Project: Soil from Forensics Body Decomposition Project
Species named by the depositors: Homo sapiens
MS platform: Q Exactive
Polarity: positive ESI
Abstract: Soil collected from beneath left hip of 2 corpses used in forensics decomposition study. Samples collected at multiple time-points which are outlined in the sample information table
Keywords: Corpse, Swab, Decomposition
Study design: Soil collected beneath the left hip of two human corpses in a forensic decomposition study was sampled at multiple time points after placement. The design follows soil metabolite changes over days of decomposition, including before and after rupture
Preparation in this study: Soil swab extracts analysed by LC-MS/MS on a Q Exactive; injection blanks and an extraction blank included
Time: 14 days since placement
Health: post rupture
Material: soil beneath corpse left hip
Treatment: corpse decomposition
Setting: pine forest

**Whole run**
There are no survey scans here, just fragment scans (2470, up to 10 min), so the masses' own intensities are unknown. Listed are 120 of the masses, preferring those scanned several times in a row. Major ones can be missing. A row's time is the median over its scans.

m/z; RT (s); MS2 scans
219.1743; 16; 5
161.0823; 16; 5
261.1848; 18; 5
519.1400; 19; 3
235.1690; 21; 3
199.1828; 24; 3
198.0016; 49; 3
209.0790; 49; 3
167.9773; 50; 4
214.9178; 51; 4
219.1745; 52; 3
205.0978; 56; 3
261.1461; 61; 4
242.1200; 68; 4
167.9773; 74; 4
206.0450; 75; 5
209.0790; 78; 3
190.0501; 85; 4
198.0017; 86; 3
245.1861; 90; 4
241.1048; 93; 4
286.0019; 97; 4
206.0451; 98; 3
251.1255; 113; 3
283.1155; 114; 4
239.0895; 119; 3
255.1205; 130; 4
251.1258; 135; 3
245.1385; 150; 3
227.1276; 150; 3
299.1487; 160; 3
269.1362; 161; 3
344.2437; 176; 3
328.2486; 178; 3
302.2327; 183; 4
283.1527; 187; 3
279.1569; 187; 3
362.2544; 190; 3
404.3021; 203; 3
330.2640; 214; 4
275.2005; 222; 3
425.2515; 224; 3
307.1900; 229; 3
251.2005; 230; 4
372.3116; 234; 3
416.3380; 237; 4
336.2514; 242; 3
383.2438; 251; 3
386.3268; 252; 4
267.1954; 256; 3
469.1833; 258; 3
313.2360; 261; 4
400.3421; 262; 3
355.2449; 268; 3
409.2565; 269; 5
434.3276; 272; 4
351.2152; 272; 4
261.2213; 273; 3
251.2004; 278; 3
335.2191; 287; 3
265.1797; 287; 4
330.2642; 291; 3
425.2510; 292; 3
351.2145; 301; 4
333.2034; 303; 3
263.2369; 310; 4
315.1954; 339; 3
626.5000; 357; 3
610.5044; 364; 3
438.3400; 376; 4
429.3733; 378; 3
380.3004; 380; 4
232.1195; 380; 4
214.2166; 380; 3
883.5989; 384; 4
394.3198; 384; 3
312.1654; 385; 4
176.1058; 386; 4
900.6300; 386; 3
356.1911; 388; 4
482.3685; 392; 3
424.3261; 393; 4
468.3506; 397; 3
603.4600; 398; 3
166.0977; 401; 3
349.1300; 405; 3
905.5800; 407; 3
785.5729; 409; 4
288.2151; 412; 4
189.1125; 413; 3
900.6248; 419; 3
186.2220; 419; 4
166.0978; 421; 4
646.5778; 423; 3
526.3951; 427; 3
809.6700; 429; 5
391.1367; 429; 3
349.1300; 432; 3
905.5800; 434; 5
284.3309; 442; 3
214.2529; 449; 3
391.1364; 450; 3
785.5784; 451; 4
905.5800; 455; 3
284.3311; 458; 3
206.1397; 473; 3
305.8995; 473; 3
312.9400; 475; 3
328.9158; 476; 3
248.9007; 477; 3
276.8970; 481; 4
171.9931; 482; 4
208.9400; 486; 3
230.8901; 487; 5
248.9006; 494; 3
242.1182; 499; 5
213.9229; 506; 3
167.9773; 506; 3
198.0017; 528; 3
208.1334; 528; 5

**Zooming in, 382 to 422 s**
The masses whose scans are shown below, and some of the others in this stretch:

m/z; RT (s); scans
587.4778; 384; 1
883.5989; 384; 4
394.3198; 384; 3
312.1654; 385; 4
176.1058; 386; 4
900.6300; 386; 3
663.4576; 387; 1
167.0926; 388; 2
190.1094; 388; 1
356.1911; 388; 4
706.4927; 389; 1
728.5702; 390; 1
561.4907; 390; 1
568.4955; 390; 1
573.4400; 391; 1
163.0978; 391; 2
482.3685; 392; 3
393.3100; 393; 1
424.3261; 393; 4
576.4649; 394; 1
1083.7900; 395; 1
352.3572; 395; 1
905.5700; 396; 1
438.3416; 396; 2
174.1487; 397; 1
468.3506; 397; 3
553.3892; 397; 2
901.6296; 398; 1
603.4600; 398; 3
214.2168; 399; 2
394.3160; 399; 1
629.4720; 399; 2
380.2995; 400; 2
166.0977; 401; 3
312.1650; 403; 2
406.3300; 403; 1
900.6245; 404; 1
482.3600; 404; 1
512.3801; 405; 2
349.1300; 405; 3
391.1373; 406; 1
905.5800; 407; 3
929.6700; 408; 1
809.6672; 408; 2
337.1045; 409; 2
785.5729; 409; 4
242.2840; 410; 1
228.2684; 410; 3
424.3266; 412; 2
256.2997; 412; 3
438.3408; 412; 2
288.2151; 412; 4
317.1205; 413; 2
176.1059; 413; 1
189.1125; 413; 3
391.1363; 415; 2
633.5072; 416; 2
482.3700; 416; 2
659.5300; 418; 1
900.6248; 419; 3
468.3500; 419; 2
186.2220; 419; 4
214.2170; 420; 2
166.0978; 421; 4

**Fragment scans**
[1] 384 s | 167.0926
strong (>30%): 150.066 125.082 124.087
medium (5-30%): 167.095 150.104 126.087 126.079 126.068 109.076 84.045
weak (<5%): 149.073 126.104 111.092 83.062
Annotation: Likely formula C7H10N4O ([M+H]+, ion C7H11N4O+). Confidence 0.87.
Ranked candidates for C7H10N4O [M+H]+: N-(2-amino-6-methylpyrimidin-4-yl)acetamide, CC(=O)Nc1cc(C)nc(N)n1 (0.06); CC(=O)Nc1nnc(C)c(C)n1 (in silico) (0.05); other (0.89)

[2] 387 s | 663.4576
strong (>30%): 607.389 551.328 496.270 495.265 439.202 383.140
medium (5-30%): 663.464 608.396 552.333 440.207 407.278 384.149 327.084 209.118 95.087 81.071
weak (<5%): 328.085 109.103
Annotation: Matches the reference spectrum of Tris(2,4-di-tert-butylphenyl)phosphate. Formula C42H63O4P, ion [M+H]+, structure CC(C)(C)c1ccc(OP(=O)(Oc2ccc(C(C)(C)C)cc2C(C)(C)C)Oc2ccc(C(C)(C)C)cc2C(C)(C)C)c(C(C)(C)C)c1. (Organic acids and derivatives / Organic phosphoric acids and derivatives)

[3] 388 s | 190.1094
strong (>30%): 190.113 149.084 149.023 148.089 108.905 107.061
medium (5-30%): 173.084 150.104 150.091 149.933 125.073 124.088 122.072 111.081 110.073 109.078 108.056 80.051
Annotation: Tentative composition C9H12N5+. The call may need more than this one scan. Much of the strong signal is not assigned to this ion.

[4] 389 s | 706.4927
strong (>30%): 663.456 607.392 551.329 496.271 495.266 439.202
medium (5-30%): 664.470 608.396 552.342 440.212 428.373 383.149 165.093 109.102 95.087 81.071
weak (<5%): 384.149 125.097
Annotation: Small ions: 109.102 C8H13+, 81.071 C6H9+.

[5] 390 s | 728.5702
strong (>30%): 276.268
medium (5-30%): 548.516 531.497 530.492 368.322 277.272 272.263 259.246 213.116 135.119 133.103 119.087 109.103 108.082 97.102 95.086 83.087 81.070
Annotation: Likely the lipid HexCer 35:2;O3 (C41H77NO9, [M+H]+). A better scan would help confirm this. Confidence 0.86.

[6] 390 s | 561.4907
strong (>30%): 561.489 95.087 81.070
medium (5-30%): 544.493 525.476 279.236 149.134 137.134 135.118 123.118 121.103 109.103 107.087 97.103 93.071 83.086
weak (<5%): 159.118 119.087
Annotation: Small ions: 149.134 C11H17+, 137.134 C10H17+, 119.087 C9H11+, 83.086 C6H11+, 81.070 C6H9+.

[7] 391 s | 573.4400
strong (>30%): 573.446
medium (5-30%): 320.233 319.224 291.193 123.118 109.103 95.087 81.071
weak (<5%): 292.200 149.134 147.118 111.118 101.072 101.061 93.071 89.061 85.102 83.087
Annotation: Small ions: 123.118 C9H15+, 101.072 C4H9N2O+, 93.071 C7H9+, 89.061 C4H9O2+, 85.102 C6H13+.

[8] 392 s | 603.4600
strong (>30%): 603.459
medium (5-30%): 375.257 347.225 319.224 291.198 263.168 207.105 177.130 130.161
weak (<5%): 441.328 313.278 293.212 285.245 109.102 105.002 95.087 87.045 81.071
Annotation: Small ions: 109.102 C8H13+, 87.045 C4H7O2+.

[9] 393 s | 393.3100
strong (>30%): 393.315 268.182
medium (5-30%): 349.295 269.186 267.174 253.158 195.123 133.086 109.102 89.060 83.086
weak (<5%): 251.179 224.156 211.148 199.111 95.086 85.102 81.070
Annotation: Small ions: 109.102 C8H13+, 89.060 C4H9O2+, 85.102 C6H13+, 83.086 C6H11+.

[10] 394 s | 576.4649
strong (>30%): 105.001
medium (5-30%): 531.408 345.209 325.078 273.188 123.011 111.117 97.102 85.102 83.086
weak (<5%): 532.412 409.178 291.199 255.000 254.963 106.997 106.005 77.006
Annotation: Likely formula C32H62O5S ([M+NH4]+, ion C32H66NO5S+). Confidence 0.92. Likely class: Carboxylic acids and derivatives.

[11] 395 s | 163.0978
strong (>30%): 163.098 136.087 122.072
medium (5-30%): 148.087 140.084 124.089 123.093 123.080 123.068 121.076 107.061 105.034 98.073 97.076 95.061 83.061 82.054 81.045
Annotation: Ion formula C8H11N4+; adduct and structure open. Confidence 1.00.

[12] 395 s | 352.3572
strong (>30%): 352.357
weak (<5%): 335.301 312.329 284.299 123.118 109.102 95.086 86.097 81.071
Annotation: Ion formula C23H46NO+; adduct and structure open. Confidence 0.99.

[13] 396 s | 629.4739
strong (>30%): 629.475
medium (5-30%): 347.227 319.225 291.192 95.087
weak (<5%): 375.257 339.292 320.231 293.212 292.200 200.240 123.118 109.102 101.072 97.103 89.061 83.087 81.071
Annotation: Small ions: 123.118 C9H15+, 109.102 C8H13+, 101.072 C4H9N2O+, 89.061 C4H9O2+, 81.071 C6H9+.

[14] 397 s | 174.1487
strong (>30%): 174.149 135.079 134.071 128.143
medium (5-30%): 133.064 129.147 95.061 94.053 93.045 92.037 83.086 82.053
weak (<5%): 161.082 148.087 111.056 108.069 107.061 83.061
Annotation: Likely formula C9H19NO2 ([M+H]+, ion C9H20NO2+). Confidence 0.99. Likely class: Carboxylic acids and derivatives.

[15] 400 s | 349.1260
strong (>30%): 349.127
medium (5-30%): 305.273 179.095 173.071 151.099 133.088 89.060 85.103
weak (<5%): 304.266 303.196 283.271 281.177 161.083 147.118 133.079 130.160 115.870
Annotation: Small ions: 147.118 C11H15+, 130.160 C8H20N+, 89.060 C4H9O2+.

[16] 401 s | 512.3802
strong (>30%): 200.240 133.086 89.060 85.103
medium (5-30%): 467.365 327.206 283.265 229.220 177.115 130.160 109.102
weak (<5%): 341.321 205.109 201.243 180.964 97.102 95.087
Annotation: Small ions: 130.160 C8H20N+, 109.102 C8H13+, 89.060 C4H9O2+.

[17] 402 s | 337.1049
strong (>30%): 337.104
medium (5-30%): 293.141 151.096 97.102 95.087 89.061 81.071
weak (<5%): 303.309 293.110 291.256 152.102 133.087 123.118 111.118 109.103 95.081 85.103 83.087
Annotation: Small ions: 123.118 C9H15+, 111.118 C8H15+, 97.102 C7H13+, 95.087 C7H11+, 81.071 C6H9+.

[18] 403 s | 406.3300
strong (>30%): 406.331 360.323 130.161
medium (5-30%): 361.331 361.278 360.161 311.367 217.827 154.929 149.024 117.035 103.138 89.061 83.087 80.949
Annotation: Losses from the precursor: CH2O2 to 360.323. Small ions: 89.061 C4H9O2+.

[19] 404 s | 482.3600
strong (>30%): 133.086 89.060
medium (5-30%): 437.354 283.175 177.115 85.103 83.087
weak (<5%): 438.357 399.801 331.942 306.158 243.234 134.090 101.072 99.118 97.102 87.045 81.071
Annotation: Small ions: 89.060 C4H9O2+, 83.087 C6H11+.

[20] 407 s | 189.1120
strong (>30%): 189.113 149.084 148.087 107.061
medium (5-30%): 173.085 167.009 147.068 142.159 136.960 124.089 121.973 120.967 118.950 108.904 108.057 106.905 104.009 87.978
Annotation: Ion formula C10H13N4+; adduct and structure open. Confidence 0.93.

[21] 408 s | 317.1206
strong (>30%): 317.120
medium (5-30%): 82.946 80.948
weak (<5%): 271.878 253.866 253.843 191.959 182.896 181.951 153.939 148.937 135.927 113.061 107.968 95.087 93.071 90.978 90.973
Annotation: Small ions: 113.061 C6H9O2+, 93.071 C7H9+.

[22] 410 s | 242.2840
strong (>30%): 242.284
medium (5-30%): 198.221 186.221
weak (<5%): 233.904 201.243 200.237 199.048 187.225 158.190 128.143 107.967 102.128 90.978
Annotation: Ion formula C16H36N+; adduct and structure open. Confidence 0.99. Likely class: Organonitrogen compounds.

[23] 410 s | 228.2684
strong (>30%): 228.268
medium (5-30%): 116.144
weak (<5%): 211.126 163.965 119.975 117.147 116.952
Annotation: Ion formula C15H34N+; adduct and structure open. Confidence 1.00. Likely class: Organonitrogen compounds.

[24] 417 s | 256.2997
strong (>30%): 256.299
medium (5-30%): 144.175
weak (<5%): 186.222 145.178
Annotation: Ion formula C17H38N+; adduct and structure open. Confidence 1.00. Likely class: Organonitrogen compounds.

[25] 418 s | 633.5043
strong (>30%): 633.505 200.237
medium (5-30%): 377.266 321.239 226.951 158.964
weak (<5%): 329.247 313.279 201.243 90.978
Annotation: Tentative formulas, best first: C34H69N2O8+ 0.11.

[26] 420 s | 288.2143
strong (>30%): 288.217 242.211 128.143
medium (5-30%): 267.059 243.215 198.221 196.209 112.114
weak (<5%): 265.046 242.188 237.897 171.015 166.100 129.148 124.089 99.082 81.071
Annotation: Tentative composition C15H30NO4+. Confidence 0.76.

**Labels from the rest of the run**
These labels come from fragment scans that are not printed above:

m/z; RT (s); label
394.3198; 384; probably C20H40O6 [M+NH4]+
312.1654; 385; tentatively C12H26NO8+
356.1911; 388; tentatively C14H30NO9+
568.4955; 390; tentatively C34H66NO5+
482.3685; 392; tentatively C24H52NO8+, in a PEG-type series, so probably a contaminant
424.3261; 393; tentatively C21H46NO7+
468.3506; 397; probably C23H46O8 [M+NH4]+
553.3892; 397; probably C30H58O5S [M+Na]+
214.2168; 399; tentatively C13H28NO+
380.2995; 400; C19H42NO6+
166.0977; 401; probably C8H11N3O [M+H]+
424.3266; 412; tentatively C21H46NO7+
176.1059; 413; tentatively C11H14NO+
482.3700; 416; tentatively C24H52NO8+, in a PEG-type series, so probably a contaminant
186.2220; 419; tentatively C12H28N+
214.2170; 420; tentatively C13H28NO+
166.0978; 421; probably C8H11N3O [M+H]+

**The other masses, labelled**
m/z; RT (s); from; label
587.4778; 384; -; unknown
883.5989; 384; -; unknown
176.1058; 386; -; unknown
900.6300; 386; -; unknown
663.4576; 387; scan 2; putatively Tris(2,4-di-tert-butylphenyl)phosphate, C42H63O4P [M+H]+, usually a lab contaminant
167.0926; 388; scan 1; probably C7H10N4O [M+H]+
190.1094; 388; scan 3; tentatively C9H12N5+ (the spectrum may be mixed)
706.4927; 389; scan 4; unknown
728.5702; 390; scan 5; likely HexCer 35:2;O3, C41H77NO9 [M+H]+
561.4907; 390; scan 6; unknown
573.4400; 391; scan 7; unknown
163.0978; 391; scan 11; C8H11N4+
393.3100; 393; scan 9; unknown
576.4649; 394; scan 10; probably C32H62O5S [M+NH4]+
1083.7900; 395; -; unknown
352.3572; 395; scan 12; C23H46NO+
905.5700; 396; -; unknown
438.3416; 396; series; probably a PEG-type polymer or detergent, in a series 44.026 Da apart in neutral mass
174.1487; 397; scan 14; probably C9H19NO2 [M+H]+
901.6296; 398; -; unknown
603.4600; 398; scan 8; unknown
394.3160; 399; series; probably a PEG-type polymer or detergent, in a series 44.026 Da apart in neutral mass
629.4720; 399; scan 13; unknown
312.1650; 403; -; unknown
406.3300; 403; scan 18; unknown
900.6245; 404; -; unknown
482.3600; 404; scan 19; unknown
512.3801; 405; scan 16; unknown
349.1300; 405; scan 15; unknown
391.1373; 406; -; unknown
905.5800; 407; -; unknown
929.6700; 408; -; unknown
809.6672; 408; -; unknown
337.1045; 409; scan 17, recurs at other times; unknown (perhaps background, or a peak's tail)
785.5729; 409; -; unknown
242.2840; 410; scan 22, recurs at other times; C16H36N+ (perhaps background, or a peak's tail)
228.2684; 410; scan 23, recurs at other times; C15H34N+ (perhaps background, or a peak's tail)
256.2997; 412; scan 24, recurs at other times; C17H38N+ (perhaps background, or a peak's tail)
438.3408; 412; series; probably a PEG-type polymer or detergent, in a series 44.026 Da apart in neutral mass
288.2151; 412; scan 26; tentatively C15H30NO4+
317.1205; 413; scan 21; unknown
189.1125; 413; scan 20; C10H13N4+
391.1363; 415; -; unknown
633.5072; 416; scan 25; unknown
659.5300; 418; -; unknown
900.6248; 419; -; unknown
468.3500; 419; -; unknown